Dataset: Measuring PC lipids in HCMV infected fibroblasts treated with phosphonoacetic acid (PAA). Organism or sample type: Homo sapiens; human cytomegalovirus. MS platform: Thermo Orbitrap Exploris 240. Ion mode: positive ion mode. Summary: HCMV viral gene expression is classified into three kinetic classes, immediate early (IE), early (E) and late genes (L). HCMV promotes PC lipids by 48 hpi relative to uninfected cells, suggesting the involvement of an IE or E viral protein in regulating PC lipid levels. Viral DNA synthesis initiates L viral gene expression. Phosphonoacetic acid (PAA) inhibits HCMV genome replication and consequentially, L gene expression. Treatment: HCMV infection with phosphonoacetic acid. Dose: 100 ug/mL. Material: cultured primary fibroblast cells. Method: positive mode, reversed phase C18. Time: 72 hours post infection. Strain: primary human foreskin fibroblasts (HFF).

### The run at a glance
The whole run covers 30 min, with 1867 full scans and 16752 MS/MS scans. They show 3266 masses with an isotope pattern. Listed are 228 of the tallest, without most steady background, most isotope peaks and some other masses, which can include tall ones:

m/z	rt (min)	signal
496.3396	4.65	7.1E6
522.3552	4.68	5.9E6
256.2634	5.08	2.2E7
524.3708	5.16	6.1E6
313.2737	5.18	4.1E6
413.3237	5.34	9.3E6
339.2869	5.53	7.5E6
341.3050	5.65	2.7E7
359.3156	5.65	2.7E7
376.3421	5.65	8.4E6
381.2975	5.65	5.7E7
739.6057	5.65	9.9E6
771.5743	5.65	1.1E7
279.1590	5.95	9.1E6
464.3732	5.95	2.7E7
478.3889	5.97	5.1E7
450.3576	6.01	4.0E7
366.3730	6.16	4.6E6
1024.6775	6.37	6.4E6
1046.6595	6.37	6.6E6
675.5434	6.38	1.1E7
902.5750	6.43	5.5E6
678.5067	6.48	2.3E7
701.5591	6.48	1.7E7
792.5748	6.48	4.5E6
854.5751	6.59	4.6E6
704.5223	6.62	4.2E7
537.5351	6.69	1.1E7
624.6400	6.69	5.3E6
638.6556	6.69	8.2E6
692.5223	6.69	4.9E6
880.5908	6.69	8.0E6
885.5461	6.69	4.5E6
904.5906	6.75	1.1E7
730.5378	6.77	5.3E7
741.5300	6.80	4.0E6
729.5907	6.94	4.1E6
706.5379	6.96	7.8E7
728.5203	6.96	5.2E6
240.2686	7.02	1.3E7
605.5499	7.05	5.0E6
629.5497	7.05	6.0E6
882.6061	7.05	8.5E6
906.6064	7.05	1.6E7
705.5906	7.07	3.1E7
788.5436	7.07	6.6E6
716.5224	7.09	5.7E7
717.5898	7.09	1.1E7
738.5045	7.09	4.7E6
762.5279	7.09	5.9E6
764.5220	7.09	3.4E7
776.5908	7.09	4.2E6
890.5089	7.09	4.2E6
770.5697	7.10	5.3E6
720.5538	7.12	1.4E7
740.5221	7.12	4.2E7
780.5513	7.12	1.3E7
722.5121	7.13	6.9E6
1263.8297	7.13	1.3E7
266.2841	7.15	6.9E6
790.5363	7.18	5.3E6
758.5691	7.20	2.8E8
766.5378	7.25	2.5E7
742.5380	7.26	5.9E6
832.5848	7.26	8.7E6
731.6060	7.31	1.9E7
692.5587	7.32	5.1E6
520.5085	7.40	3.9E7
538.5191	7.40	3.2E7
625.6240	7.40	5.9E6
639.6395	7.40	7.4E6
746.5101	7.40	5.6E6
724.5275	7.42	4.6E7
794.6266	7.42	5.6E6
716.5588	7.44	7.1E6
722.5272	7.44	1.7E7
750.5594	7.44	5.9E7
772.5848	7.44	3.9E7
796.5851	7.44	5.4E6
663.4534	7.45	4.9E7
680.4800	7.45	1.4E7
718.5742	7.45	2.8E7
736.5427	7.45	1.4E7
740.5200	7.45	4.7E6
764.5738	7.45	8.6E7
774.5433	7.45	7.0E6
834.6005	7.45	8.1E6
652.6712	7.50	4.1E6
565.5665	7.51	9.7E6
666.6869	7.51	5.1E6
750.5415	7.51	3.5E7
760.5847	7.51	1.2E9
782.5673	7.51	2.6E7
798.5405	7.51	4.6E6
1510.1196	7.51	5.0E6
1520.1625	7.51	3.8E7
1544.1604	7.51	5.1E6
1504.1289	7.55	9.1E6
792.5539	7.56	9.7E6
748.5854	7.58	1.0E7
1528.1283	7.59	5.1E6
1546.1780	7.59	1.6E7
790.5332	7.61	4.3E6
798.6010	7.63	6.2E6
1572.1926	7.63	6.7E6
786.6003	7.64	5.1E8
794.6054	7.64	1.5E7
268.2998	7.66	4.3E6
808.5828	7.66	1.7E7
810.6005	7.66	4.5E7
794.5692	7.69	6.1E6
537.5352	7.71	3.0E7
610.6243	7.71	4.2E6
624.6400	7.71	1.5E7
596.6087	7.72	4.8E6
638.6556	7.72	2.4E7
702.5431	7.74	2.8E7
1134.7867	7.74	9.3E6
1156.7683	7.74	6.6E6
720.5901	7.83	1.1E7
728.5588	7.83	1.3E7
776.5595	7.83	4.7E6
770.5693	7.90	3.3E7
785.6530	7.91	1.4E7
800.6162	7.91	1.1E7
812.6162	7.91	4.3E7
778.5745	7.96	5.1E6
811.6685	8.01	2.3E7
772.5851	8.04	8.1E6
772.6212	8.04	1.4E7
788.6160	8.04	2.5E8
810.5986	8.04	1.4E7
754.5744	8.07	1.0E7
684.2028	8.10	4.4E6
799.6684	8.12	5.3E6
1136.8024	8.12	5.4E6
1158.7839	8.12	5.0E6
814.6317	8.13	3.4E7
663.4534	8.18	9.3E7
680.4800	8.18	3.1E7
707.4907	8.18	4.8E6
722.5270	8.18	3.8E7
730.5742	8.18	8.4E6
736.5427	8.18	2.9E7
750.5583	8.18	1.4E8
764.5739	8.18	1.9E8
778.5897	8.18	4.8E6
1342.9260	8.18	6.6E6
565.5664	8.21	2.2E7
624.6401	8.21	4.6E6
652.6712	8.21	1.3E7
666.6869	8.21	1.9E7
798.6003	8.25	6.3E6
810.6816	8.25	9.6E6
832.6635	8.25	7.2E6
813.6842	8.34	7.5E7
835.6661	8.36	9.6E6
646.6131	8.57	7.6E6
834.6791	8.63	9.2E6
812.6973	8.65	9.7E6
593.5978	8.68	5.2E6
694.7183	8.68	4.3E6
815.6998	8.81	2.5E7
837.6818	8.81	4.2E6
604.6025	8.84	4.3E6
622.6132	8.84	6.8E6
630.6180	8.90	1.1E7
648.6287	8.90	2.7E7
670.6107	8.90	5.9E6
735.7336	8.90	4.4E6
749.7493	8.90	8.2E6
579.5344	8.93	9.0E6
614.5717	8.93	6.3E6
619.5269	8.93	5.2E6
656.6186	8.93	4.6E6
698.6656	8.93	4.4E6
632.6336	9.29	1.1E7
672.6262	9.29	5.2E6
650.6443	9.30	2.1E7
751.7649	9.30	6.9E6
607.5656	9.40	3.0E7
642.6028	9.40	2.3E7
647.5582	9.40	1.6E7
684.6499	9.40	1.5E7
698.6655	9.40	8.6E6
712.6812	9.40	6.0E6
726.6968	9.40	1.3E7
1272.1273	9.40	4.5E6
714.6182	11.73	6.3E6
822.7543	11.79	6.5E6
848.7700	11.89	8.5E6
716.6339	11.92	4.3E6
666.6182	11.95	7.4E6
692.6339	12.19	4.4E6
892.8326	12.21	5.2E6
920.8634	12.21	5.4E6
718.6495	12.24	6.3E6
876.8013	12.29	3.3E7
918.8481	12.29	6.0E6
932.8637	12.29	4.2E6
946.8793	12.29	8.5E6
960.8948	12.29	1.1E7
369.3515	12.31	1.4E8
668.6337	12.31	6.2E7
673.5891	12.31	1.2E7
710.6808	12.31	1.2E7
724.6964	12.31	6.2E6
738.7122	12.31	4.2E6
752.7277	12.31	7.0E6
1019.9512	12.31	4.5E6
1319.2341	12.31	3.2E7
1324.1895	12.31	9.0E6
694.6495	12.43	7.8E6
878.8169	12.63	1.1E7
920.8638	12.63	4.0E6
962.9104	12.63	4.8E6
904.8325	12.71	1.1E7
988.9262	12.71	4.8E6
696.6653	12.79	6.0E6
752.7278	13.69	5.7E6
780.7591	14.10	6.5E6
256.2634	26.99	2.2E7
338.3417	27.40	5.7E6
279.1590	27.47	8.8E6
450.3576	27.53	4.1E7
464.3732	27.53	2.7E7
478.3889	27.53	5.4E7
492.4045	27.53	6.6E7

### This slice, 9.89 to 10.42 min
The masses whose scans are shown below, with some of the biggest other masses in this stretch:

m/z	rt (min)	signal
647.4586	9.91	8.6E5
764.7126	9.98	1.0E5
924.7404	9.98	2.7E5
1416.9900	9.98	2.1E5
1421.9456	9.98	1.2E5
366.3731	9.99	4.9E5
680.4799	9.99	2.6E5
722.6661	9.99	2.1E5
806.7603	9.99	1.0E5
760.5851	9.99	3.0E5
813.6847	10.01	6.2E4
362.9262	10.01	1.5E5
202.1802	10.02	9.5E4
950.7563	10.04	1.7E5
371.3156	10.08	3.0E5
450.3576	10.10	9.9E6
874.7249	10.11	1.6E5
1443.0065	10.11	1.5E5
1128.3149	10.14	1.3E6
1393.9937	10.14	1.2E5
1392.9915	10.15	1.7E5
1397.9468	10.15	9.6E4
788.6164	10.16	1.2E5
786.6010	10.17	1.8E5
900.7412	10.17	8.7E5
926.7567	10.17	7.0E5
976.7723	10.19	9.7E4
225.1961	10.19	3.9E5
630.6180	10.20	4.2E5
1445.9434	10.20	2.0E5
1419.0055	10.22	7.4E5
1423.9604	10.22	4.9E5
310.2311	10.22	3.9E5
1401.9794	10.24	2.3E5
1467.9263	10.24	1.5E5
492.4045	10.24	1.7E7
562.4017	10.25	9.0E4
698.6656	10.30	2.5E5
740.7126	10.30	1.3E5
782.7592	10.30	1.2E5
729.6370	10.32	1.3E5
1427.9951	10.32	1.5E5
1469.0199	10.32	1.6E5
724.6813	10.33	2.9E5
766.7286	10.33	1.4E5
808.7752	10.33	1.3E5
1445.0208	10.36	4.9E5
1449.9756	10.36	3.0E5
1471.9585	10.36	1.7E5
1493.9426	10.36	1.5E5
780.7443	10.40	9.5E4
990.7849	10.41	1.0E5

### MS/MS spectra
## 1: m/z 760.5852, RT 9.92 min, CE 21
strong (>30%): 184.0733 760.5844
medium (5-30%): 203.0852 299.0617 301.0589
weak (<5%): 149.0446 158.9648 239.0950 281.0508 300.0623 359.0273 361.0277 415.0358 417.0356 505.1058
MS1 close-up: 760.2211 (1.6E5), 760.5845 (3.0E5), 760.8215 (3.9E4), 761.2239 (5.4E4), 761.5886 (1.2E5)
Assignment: PC 34:1, C42H82NO8P, [M+H]+; phosphatidylcholine by its class-specific fragments. Sum composition; the individual chains are not resolved.
Fragment ions:
760.5844: C42H83NO8P+ (precursor)
203.0852: C16H11+
184.0733: C5H15NO4P+
149.0446: C5H9O5+

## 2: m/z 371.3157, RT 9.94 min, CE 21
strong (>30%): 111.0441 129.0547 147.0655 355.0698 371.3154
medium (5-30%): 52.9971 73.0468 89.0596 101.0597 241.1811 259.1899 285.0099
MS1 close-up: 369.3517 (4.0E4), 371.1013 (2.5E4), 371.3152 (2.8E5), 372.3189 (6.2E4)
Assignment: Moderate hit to Di(2-ethylhexyl) adipate, CCCCC(CC)COC(=O)CCCCC(=O)OCC(CC)CCCC; C22H42O4 as [M+H]+. The formula is firmer than the structure.
Fragment ions:
371.3154: C22H43O4+ (precursor)
259.1899: C14H27O4+
147.0655: C6H11O4+
129.0547: C6H9O3+
111.0441: C6H7O2+
101.0597: C5H9O2+

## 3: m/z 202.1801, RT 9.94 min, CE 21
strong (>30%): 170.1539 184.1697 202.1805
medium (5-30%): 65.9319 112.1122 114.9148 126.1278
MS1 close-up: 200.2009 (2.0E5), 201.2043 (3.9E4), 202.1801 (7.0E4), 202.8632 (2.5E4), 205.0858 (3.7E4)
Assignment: Ion C11H24NO2+, likely [M+H]+ of C11H23NO2; structure open.
Chance of each structure for C11H23NO2 [M+H]+:
11-aminoundecanoicacid, NCCCCCCCCCCC(=O)O 0.11
something else 0.89
Fragment ions:
202.1805: C11H24NO2+ (precursor)
184.1697: C11H22NO+ loss of H2O
170.1539: C10H20NO+ loss of CH4O
126.1278: C8H16N+ loss of C3H8O2
112.1122: C7H14N+ loss of C4H10O2

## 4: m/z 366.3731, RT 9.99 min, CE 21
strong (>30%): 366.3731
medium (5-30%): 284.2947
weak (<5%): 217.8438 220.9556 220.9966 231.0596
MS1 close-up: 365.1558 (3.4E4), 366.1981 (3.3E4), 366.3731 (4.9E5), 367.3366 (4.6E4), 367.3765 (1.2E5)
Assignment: Composition C24H48NO+; not identified further.
Fragment ions:
366.3731: C24H48NO+ (precursor)
284.2947: C18H38NO+ loss of C6H10

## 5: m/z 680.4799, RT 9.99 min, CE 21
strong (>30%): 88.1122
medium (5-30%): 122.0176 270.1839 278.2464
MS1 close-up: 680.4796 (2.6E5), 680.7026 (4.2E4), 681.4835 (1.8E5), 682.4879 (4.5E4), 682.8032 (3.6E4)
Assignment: Composition C42H67NO4P+; not identified further. This ion alone may not settle the call.

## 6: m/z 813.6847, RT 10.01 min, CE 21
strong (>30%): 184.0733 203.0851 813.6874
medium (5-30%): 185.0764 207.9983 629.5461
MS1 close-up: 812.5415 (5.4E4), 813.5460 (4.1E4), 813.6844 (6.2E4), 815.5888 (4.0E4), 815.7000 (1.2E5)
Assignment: [M+H]+ of SM 42:2;O2, C47H93N2O6P (rule-based lipid annotation).
Fragment ions:
813.6874: C47H94N2O6P+ (precursor)
203.0851: C16H11+
184.0733: C5H15NO4P+

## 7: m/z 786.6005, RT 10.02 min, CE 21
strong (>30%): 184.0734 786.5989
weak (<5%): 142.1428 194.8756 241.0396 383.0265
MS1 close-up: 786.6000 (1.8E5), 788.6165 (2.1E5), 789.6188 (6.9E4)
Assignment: Level 3: PC 36:2 | C44H84NO8P | [M+H]+.
Fragment ions:
786.5989: C44H85NO8P+ (precursor)
184.0734: C5H15NO4P+

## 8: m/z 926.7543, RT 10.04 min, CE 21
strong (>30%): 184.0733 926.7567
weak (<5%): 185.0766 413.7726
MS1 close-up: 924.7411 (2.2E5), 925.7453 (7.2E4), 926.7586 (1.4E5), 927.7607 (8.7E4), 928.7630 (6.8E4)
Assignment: phosphatidylcholine; PC 46:2; C54H104NO8P; [M+H]+. Sum composition; the individual chains are not resolved.
Fragment ions:
926.7567: C54H105NO8P+ (precursor)
184.0733: C5H15NO4P+

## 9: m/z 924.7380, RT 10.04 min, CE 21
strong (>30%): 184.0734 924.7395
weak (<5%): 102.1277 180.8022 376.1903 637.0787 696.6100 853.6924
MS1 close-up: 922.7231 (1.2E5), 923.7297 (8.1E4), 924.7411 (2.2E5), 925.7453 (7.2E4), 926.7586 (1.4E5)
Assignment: phosphatidylcholine; PC 46:3; C54H102NO8P; [M+H]+.
Fragment ions:
924.7395: C54H103NO8P+ (precursor)
184.0734: C5H15NO4P+

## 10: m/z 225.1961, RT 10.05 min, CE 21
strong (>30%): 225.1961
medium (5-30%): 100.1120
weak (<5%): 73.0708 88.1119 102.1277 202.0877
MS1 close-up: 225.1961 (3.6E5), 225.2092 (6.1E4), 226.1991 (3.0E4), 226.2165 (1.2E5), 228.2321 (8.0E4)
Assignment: Best structure, with high confidence: Dicyclohexylurea, O=C(NC1CCCCC1)NC1CCCCC1 (C13H24N2O, [M+H]+).
Chance of each structure for C13H24N2O [M+H]+:
Dicyclohexylurea, O=C(NC1CCCCC1)NC1CCCCC1 0.92
something else 0.08
Fragment ions:
225.1961: C13H25N2O+ (precursor)
102.1277: C6H16N+
100.1120: C6H14N+ from *NC1CCCCC1
88.1119: C5H14N+

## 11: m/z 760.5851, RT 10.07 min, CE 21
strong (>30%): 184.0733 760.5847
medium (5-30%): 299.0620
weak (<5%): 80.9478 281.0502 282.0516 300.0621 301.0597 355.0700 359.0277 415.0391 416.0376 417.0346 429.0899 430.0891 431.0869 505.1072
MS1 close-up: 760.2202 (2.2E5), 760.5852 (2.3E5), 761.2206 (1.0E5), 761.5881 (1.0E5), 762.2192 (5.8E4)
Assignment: Ion C42H83NO8P+, likely [M+H]+ of C42H82NO8P; structure open. Class: Glycerophospholipids.
Fragment ions:
760.5847: C42H83NO8P+ (precursor)
184.0733: C5H15NO4P+

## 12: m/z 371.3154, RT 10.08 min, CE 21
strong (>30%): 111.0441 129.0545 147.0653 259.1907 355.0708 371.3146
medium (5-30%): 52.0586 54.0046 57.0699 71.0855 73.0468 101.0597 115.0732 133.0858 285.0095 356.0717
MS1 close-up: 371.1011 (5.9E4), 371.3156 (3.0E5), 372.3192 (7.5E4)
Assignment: Formula C22H42O4, ion [M+H]+. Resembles Di(2-ethylhexyl) adipate (CCCCC(CC)COC(=O)CCCCC(=O)OCC(CC)CCCC) but not peak for peak; possibly an isomer.
Fragment ions:
371.3146: C22H43O4+ (precursor)
259.1907: C14H27O4+
147.0653: C6H11O4+
129.0545: C6H9O3+
111.0441: C6H7O2+
101.0597: C5H9O2+
71.0855: C5H11+
57.0699: C4H9+

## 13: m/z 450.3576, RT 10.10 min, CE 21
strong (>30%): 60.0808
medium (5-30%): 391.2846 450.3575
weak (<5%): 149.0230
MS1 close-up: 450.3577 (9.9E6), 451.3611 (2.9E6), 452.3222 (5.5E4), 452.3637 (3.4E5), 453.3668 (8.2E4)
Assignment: Composition C27H48NO4+; not identified further.
Fragment ions:
450.3575: C27H48NO4+ (precursor)
391.2846: C24H39O4+ loss of C3H9N
149.0230: C8H5O3+
60.0808: C3H10N+

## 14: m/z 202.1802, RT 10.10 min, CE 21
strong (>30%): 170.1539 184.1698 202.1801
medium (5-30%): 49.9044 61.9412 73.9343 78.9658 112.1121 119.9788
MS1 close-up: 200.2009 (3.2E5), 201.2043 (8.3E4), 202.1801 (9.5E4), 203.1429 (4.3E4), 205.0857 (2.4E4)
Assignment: Ion C11H24NO2+, likely [M+H]+ of C11H23NO2; structure open.
Chance of each structure for C11H23NO2 [M+H]+:
11-aminoundecanoicacid, NCCCCCCCCCCC(=O)O 0.11
something else 0.89
Fragment ions:
202.1801: C11H24NO2+ (precursor)
184.1698: C11H22NO+ loss of H2O
170.1539: C10H20NO+ loss of CH4O
112.1121: C7H14N+ loss of C4H10O2

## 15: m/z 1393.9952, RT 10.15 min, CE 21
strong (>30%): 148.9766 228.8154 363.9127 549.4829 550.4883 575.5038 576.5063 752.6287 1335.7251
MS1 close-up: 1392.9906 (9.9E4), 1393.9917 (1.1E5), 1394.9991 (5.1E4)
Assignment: Tentative composition C75H144NO17P2+. What was isolated is the M+1 isotope of that ion.

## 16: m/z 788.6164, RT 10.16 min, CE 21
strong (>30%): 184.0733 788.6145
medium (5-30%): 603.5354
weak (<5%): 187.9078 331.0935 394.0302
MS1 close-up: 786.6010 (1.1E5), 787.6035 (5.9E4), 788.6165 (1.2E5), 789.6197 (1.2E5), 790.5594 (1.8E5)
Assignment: PC 36:1, C44H86NO8P, [M+H]+; phosphatidylcholine by its class-specific fragments.
Fragment ions:
788.6145: C44H87NO8P+ (precursor)
603.5354: C39H71O4+
184.0733: C5H15NO4P+

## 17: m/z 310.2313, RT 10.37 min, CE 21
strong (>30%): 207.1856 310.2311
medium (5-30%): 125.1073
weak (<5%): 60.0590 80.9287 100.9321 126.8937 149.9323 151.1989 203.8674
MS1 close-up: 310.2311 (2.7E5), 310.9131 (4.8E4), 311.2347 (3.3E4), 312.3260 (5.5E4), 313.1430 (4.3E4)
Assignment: Tentative composition C17H32N3S+. A better scan would help confirm this.
Fragment ions:
310.2311: C17H32N3S+ (precursor)
207.1856: C13H23N2+
125.1073: C7H13N2+

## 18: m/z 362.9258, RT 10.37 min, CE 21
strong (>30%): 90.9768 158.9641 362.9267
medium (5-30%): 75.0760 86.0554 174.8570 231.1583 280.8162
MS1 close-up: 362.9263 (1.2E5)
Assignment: Likely salt cluster ion.

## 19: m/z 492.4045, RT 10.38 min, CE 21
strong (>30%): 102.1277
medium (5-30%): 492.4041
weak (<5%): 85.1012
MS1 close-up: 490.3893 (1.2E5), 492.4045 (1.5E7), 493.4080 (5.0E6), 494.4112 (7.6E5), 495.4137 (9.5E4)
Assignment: Tentatively CCCCCCNC(=O)CCC(C)C1CCC2C3C(O)CC4CC(O)CCC4(C)C3CC(O)C12C (C30H53NO4, [M+H]+).
Chance of each structure for C30H53NO4 [M+H]+:
CCCCCCNC(=O)CCC(C)C1CCC2C3C(O)CC4CC(O)CCC4(C)C3CC(O)C12C 0.51
CCCCCCNC(=O)CCC(C)C1CCC2C3C(O)C(O)C4CC(O)CCC4(C)C3CCC12C (in silico) 0.04
something else 0.45
Fragment ions:
492.4041: C30H54NO4+ (precursor)
102.1277: C6H16N+
85.1012: C6H13+

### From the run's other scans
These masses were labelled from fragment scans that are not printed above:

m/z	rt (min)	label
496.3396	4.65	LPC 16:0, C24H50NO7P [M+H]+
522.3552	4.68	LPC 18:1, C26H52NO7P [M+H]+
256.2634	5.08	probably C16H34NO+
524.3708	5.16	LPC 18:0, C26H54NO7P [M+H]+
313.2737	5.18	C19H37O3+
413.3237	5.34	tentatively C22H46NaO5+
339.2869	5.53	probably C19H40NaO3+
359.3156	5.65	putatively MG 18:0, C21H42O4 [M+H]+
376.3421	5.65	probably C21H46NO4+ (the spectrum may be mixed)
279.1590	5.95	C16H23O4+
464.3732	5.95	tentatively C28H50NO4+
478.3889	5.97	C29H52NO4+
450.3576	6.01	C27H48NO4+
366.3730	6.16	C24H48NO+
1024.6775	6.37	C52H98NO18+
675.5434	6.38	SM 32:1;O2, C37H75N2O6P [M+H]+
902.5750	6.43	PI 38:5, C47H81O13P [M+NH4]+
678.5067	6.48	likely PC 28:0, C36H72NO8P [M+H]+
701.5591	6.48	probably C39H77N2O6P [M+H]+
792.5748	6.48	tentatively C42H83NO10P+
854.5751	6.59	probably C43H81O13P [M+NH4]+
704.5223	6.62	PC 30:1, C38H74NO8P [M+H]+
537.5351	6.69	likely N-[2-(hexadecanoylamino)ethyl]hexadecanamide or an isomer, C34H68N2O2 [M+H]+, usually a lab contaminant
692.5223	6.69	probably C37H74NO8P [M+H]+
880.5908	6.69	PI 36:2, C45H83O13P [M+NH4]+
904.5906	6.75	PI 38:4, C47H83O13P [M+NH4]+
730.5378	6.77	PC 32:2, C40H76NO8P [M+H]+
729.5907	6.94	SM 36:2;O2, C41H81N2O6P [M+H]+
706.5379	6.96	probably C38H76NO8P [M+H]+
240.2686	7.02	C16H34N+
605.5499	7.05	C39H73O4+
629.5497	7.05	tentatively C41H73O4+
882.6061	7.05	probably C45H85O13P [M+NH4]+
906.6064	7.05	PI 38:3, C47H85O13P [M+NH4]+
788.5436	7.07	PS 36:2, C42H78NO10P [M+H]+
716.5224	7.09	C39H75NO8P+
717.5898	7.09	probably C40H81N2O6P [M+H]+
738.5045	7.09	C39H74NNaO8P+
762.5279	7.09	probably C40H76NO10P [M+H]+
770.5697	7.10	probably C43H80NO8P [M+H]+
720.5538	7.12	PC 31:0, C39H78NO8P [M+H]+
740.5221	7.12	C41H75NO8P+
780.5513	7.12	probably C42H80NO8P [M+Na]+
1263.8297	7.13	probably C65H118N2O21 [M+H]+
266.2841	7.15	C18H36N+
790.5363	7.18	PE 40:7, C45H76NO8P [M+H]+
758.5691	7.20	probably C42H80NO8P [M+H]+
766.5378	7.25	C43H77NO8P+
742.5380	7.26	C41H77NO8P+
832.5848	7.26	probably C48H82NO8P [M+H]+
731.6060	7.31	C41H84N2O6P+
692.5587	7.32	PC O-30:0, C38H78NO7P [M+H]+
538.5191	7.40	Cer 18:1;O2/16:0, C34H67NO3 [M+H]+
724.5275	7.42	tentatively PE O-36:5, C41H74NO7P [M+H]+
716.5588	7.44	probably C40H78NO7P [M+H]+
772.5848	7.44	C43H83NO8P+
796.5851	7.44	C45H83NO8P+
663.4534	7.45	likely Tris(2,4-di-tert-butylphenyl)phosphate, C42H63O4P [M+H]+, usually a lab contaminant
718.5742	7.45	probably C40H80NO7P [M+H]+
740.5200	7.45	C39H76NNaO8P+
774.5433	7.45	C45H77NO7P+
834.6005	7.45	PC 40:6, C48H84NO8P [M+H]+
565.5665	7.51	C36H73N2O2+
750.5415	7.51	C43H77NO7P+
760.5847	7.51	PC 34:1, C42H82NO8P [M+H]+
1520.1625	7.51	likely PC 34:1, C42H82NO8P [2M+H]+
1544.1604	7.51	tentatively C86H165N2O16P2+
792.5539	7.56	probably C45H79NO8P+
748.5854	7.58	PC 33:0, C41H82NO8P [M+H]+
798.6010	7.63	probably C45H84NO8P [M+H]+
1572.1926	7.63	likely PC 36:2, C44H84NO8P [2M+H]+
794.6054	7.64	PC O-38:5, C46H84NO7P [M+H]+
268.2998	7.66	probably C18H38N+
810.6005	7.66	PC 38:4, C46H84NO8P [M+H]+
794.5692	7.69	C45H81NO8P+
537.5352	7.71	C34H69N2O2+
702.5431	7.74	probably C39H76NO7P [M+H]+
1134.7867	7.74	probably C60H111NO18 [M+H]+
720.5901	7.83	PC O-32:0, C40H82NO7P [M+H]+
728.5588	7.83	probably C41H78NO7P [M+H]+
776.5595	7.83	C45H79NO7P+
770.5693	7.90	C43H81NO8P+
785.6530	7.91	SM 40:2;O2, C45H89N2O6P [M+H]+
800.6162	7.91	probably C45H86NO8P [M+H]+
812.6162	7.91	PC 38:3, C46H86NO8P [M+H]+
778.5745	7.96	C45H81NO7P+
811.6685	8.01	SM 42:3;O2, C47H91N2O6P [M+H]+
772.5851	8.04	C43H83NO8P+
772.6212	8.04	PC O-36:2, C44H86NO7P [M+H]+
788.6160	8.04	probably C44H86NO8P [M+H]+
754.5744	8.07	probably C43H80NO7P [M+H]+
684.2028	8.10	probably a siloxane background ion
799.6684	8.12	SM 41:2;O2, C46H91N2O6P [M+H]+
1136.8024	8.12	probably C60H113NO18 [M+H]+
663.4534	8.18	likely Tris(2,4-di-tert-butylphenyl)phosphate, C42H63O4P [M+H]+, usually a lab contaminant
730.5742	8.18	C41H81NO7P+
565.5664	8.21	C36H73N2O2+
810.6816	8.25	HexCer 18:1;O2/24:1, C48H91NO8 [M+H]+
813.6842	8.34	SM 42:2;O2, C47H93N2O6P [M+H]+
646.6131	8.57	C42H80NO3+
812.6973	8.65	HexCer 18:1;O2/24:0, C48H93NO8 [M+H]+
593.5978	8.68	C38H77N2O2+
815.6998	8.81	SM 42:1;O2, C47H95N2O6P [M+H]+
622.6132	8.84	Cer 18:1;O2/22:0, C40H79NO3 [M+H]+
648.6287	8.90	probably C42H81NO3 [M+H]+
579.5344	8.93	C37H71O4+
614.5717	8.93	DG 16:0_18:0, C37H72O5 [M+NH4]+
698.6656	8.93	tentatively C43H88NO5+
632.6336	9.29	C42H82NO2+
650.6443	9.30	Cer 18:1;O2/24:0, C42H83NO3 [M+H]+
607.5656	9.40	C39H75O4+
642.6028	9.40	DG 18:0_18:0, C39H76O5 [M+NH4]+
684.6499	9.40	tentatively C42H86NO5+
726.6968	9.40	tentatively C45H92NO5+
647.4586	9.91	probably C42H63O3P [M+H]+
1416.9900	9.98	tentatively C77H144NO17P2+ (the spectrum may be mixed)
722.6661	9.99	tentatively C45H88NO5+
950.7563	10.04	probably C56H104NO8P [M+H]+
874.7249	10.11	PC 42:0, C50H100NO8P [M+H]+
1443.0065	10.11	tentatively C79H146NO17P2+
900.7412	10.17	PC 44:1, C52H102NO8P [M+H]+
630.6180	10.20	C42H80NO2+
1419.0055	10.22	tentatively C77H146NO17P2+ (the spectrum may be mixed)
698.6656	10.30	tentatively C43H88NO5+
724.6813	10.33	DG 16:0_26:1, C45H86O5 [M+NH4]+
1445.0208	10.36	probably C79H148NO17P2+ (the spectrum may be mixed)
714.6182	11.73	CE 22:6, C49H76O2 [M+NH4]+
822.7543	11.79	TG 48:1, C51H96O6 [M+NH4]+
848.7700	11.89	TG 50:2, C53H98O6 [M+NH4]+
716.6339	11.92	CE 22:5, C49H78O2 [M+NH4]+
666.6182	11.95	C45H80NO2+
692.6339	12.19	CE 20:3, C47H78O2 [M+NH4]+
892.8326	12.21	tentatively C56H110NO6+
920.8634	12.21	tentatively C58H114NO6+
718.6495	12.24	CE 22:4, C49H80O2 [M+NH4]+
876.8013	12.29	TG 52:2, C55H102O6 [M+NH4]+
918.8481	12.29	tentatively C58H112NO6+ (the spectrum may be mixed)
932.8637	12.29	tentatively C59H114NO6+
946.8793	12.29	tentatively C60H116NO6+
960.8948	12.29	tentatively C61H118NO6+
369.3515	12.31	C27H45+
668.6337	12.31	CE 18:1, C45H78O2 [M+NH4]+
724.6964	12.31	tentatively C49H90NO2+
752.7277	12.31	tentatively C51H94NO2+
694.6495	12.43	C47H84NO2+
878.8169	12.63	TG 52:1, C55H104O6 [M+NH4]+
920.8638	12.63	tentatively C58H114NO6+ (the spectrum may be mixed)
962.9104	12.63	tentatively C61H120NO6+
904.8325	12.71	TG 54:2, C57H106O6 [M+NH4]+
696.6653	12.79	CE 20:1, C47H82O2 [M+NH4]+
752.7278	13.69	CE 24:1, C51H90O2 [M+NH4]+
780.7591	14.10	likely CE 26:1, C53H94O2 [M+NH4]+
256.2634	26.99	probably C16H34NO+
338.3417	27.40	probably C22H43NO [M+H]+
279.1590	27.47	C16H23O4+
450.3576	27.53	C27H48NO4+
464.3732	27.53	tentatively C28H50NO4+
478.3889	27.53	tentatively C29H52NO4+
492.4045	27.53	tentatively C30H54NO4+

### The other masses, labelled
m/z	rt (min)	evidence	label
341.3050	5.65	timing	probably [M+H-H2O]+ of the molecule that gives 359.3156 (putatively MG 18:0)
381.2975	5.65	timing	probably [M+Na]+ of the molecule that gives 359.3156 (putatively MG 18:0)
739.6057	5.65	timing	probably [2M+Na]+ of the molecule that gives 359.3156 (putatively MG 18:0)
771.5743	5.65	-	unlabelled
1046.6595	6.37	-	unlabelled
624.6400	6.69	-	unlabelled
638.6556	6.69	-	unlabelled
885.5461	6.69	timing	probably [M+Na]+ of the molecule that gives 880.5908 (PI 36:2)
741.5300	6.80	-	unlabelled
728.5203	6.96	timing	probably [M+Na]+ of the molecule that gives 706.5379 (C38H76NO8P)
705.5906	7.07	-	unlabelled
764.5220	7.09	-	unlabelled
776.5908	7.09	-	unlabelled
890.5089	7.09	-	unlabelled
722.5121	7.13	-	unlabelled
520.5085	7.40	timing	probably [M+H-H2O]+ of the molecule that gives 538.5191 (Cer 18:1;O2/16:0)
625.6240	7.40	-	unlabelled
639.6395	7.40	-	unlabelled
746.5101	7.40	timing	probably [M+Na]+ of the molecule that gives 724.5275 (tentatively PE O-36:5)
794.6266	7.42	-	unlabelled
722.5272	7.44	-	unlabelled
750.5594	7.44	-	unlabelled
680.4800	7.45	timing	probably [M+NH4]+ of the molecule that gives 663.4534 (likely Tris(2,4-di-tert-butylphenyl)phosphate), usually a lab contaminant
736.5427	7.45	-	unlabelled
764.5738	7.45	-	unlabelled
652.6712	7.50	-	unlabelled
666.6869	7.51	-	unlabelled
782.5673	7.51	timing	probably [M+Na]+ of the molecule that gives 760.5847 (PC 34:1)
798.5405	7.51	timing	probably [M+K]+ of the molecule that gives 760.5847 (PC 34:1)
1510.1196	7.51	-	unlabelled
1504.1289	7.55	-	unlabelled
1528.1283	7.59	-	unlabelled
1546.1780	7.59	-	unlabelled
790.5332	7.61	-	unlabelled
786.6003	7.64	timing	probably [M+H]+ of the molecule that gives 1572.1926 (likely PC 36:2)
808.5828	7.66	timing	probably [M+Na]+ of the molecule that gives 1572.1926 (likely PC 36:2)
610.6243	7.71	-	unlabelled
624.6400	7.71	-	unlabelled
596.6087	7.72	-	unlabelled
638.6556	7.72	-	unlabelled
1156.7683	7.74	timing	probably [M+Na]+ of the molecule that gives 1134.7867 (C60H111NO18)
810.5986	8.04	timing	probably [M+Na]+ of the molecule that gives 788.6160 (C44H86NO8P)
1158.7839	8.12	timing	probably [M+Na]+ of the molecule that gives 1136.8024 (C60H113NO18)
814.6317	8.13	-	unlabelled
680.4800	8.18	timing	probably [M+NH4]+ of the molecule that gives 663.4534 (likely Tris(2,4-di-tert-butylphenyl)phosphate), usually a lab contaminant
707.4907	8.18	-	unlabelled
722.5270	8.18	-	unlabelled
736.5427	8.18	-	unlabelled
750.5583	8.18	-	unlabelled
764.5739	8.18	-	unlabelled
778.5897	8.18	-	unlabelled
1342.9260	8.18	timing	probably [2M+NH4]+ of the molecule that gives 663.4534 (likely Tris(2,4-di-tert-butylphenyl)phosphate), usually a lab contaminant
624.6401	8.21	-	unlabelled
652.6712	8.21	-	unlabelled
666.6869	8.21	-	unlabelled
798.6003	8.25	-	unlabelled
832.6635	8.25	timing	probably [M+Na]+ of the molecule that gives 810.6816 (HexCer 18:1;O2/24:1)
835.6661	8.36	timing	probably [M+Na]+ of the molecule that gives 813.6842 (SM 42:2;O2)
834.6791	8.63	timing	probably [M+Na]+ of the molecule that gives 812.6973 (HexCer 18:1;O2/24:0)
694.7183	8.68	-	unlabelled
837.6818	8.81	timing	probably [M+Na]+ of the molecule that gives 815.6998 (SM 42:1;O2)
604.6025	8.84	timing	probably [M+H-H2O]+ of the molecule that gives 622.6132 (Cer 18:1;O2/22:0)
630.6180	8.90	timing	probably [M+H-H2O]+ of the molecule that gives 648.6287 (C42H81NO3)
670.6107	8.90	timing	probably [M+Na]+ of the molecule that gives 648.6287 (C42H81NO3)
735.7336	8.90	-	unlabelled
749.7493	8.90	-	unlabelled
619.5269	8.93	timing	probably [M+Na]+ of the molecule that gives 614.5717 (DG 16:0_18:0)
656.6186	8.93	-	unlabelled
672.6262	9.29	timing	probably [M+Na]+ of the molecule that gives 650.6443 (Cer 18:1;O2/24:0)
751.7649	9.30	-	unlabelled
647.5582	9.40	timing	probably [M+Na]+ of the molecule that gives 642.6028 (DG 18:0_18:0)
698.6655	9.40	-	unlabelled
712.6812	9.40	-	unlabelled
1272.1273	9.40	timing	probably [2M+Na]+ of the molecule that gives 642.6028 (DG 18:0_18:0)
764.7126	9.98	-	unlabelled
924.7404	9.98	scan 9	PC 46:3, C54H102NO8P [M+H]+
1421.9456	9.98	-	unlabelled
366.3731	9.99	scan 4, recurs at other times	C24H48NO+ (perhaps background, or a peak's tail)
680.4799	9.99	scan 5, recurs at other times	probably C42H67NO4P+ (perhaps background, or a peak's tail)
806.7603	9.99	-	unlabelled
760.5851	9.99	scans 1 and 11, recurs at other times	PC 34:1, C42H82NO8P [M+H]+ (perhaps background, or a peak's tail)
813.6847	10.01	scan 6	SM 42:2;O2, C47H93N2O6P [M+H]+
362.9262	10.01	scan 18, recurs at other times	probably a salt cluster ion (perhaps background, or a peak's tail)
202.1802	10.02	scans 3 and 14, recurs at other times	probably C11H23NO2 [M+H]+ (perhaps background, or a peak's tail)
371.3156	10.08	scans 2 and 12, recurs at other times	tentatively Di(2-ethylhexyl) adipate or an isomer, C22H42O4 [M+H]+, usually a lab contaminant (perhaps background, or a peak's tail)
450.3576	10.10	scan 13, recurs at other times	C27H48NO4+ (perhaps background, or a peak's tail)
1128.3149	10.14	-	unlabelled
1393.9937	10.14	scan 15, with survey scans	probably an isotope peak of 1392.9915
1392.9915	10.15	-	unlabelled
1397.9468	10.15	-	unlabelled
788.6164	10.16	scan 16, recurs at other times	PC 36:1, C44H86NO8P [M+H]+ (perhaps background, or a peak's tail)
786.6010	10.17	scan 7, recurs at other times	PC 36:2, C44H84NO8P [M+H]+ (perhaps background, or a peak's tail)
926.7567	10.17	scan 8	PC 46:2, C54H104NO8P [M+H]+
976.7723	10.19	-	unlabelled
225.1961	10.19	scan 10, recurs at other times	Dicyclohexylurea, C13H24N2O [M+H]+, usually a lab contaminant (perhaps background, or a peak's tail)
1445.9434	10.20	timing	probably [M+2Na-H]+ of the molecule that gives 1419.0055 (tentatively C77H142O17P2)
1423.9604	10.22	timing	probably [M+Na]+ of the molecule that gives 1419.0055 (tentatively C77H142O17P2)
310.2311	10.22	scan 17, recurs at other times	tentatively C17H32N3S+ (perhaps background, or a peak's tail)
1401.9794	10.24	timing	probably [M+H]+ of the molecule that gives 1419.0055 (tentatively C77H142O17P2)
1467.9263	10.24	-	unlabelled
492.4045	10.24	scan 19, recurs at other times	tentatively CCCCCCNC(=O)CCC(C)C1CCC2C3C(O)CC4CC(O)CCC4(C)C3CC(O)C12C, C30H53NO4 [M+H]+ (perhaps background, or a peak's tail)
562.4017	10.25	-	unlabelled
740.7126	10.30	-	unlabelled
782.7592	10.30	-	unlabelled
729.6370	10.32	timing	probably [M+Na]+ of the molecule that gives 724.6813 (DG 16:0_26:1)
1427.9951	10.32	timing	probably [M+H]+ of the molecule that gives 1445.0208 (C79H144O17P2)
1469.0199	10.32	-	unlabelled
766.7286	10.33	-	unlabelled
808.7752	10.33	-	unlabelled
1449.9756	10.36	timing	probably [M+Na]+ of the molecule that gives 1445.0208 (C79H144O17P2)
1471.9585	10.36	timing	probably [M+2Na-H]+ of the molecule that gives 1445.0208 (C79H144O17P2)
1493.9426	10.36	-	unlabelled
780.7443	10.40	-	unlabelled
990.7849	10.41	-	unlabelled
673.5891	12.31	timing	probably [M+Na]+ of the molecule that gives 668.6337 (CE 18:1)
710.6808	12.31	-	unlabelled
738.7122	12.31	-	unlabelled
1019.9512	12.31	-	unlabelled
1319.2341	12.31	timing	probably [2M+NH4]+ of the molecule that gives 668.6337 (CE 18:1)
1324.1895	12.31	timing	probably [2M+Na]+ of the molecule that gives 668.6337 (CE 18:1)
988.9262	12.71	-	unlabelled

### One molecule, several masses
- At 5.65 min, 4 masses probably come from one molecule, putatively MG 18:0 (C21H42O4): 359.3156 [M+H]+, 381.2975 [M+Na]+, 341.3050 [M+H-H2O]+ and 739.6057 [2M+Na]+.
- At 6.69 min, 2 masses probably come from one molecule, PI 36:2 (C45H83O13P): 880.5908 [M+NH4]+ and 885.5461 [M+Na]+.
- At 6.96 min, 2 masses probably come from one molecule, C38H76NO8P: 706.5379 [M+H]+ and 728.5203 [M+Na]+.
- At 7.40 min, 2 masses probably come from one molecule, Cer 18:1;O2/16:0 (C34H67NO3): 538.5191 [M+H]+ and 520.5085 [M+H-H2O]+.
- At 7.42 min, 2 masses probably come from one molecule, tentatively PE O-36:5 (C41H74NO7P): 724.5275 [M+H]+ and 746.5101 [M+Na]+.
- At 7.45 min, 2 masses probably come from one molecule, likely Tris(2,4-di-tert-butylphenyl)phosphate (C42H63O4P), usually a lab contaminant: 663.4534 [M+H]+ and 680.4800 [M+NH4]+.
- At 7.51 min, 3 masses probably come from one molecule, PC 34:1 (C42H82NO8P): 760.5847 [M+H]+, 782.5673 [M+Na]+ and 798.5405 [M+K]+.
- At 7.63 min, 3 masses probably come from one molecule, likely PC 36:2 (C44H84NO8P): 1572.1926 [2M+H]+, 786.6003 [M+H]+ and 808.5828 [M+Na]+.
- At 7.74 min, 2 masses probably come from one molecule, C60H111NO18: 1134.7867 [M+H]+ and 1156.7683 [M+Na]+.
- At 8.04 min, 2 masses probably come from one molecule, C44H86NO8P: 788.6160 [M+H]+ and 810.5986 [M+Na]+.
- At 8.12 min, 2 masses probably come from one molecule, C60H113NO18: 1136.8024 [M+H]+ and 1158.7839 [M+Na]+.
- At 8.18 min, 3 masses probably come from one molecule, likely Tris(2,4-di-tert-butylphenyl)phosphate (C42H63O4P), usually a lab contaminant: 663.4534 [M+H]+, 680.4800 [M+NH4]+ and 1342.9260 [2M+NH4]+.
- At 8.25 min, 2 masses probably come from one molecule, HexCer 18:1;O2/24:1 (C48H91NO8): 810.6816 [M+H]+ and 832.6635 [M+Na]+.
- At 8.34 min, 2 masses probably come from one molecule, SM 42:2;O2 (C47H93N2O6P): 813.6842 [M+H]+ and 835.6661 [M+Na]+.
- At 8.65 min, 2 masses probably come from one molecule, HexCer 18:1;O2/24:0 (C48H93NO8): 812.6973 [M+H]+ and 834.6791 [M+Na]+.
- At 8.81 min, 2 masses probably come from one molecule, SM 42:1;O2 (C47H95N2O6P): 815.6998 [M+H]+ and 837.6818 [M+Na]+.
- At 8.84 min, 2 masses probably come from one molecule, Cer 18:1;O2/22:0 (C40H79NO3): 622.6132 [M+H]+ and 604.6025 [M+H-H2O]+.
- At 8.90 min, 3 masses probably come from one molecule, C42H81NO3: 648.6287 [M+H]+, 670.6107 [M+Na]+ and 630.6180 [M+H-H2O]+.
- At 8.93 min, 2 masses probably come from one molecule, DG 16:0_18:0 (C37H72O5): 614.5717 [M+NH4]+ and 619.5269 [M+Na]+.
- At 9.30 min, 2 masses probably come from one molecule, Cer 18:1;O2/24:0 (C42H83NO3): 650.6443 [M+H]+ and 672.6262 [M+Na]+.
- At 9.40 min, 3 masses probably come from one molecule, DG 18:0_18:0 (C39H76O5): 642.6028 [M+NH4]+, 647.5582 [M+Na]+ and 1272.1273 [2M+Na]+.
- At 10.22 min, 4 masses probably come from one molecule, C77H142O17P2: 1419.0055 [M+NH4]+, 1401.9794 [M+H]+, 1423.9604 [M+Na]+ and 1445.9434 [M+2Na-H]+.
- At 10.33 min, 2 masses probably come from one molecule, DG 16:0_26:1 (C45H86O5): 724.6813 [M+NH4]+ and 729.6370 [M+Na]+.
- At 10.36 min, 4 masses probably come from one molecule, C79H144O17P2: 1445.0208 [M+NH4]+, 1427.9951 [M+H]+, 1449.9756 [M+Na]+ and 1471.9585 [M+2Na-H]+.
- At 12.31 min, 4 masses probably come from one molecule, CE 18:1 (C45H78O2): 668.6337 [M+NH4]+, 673.5891 [M+Na]+, 1324.1895 [2M+Na]+ and 1319.2341 [2M+NH4]+.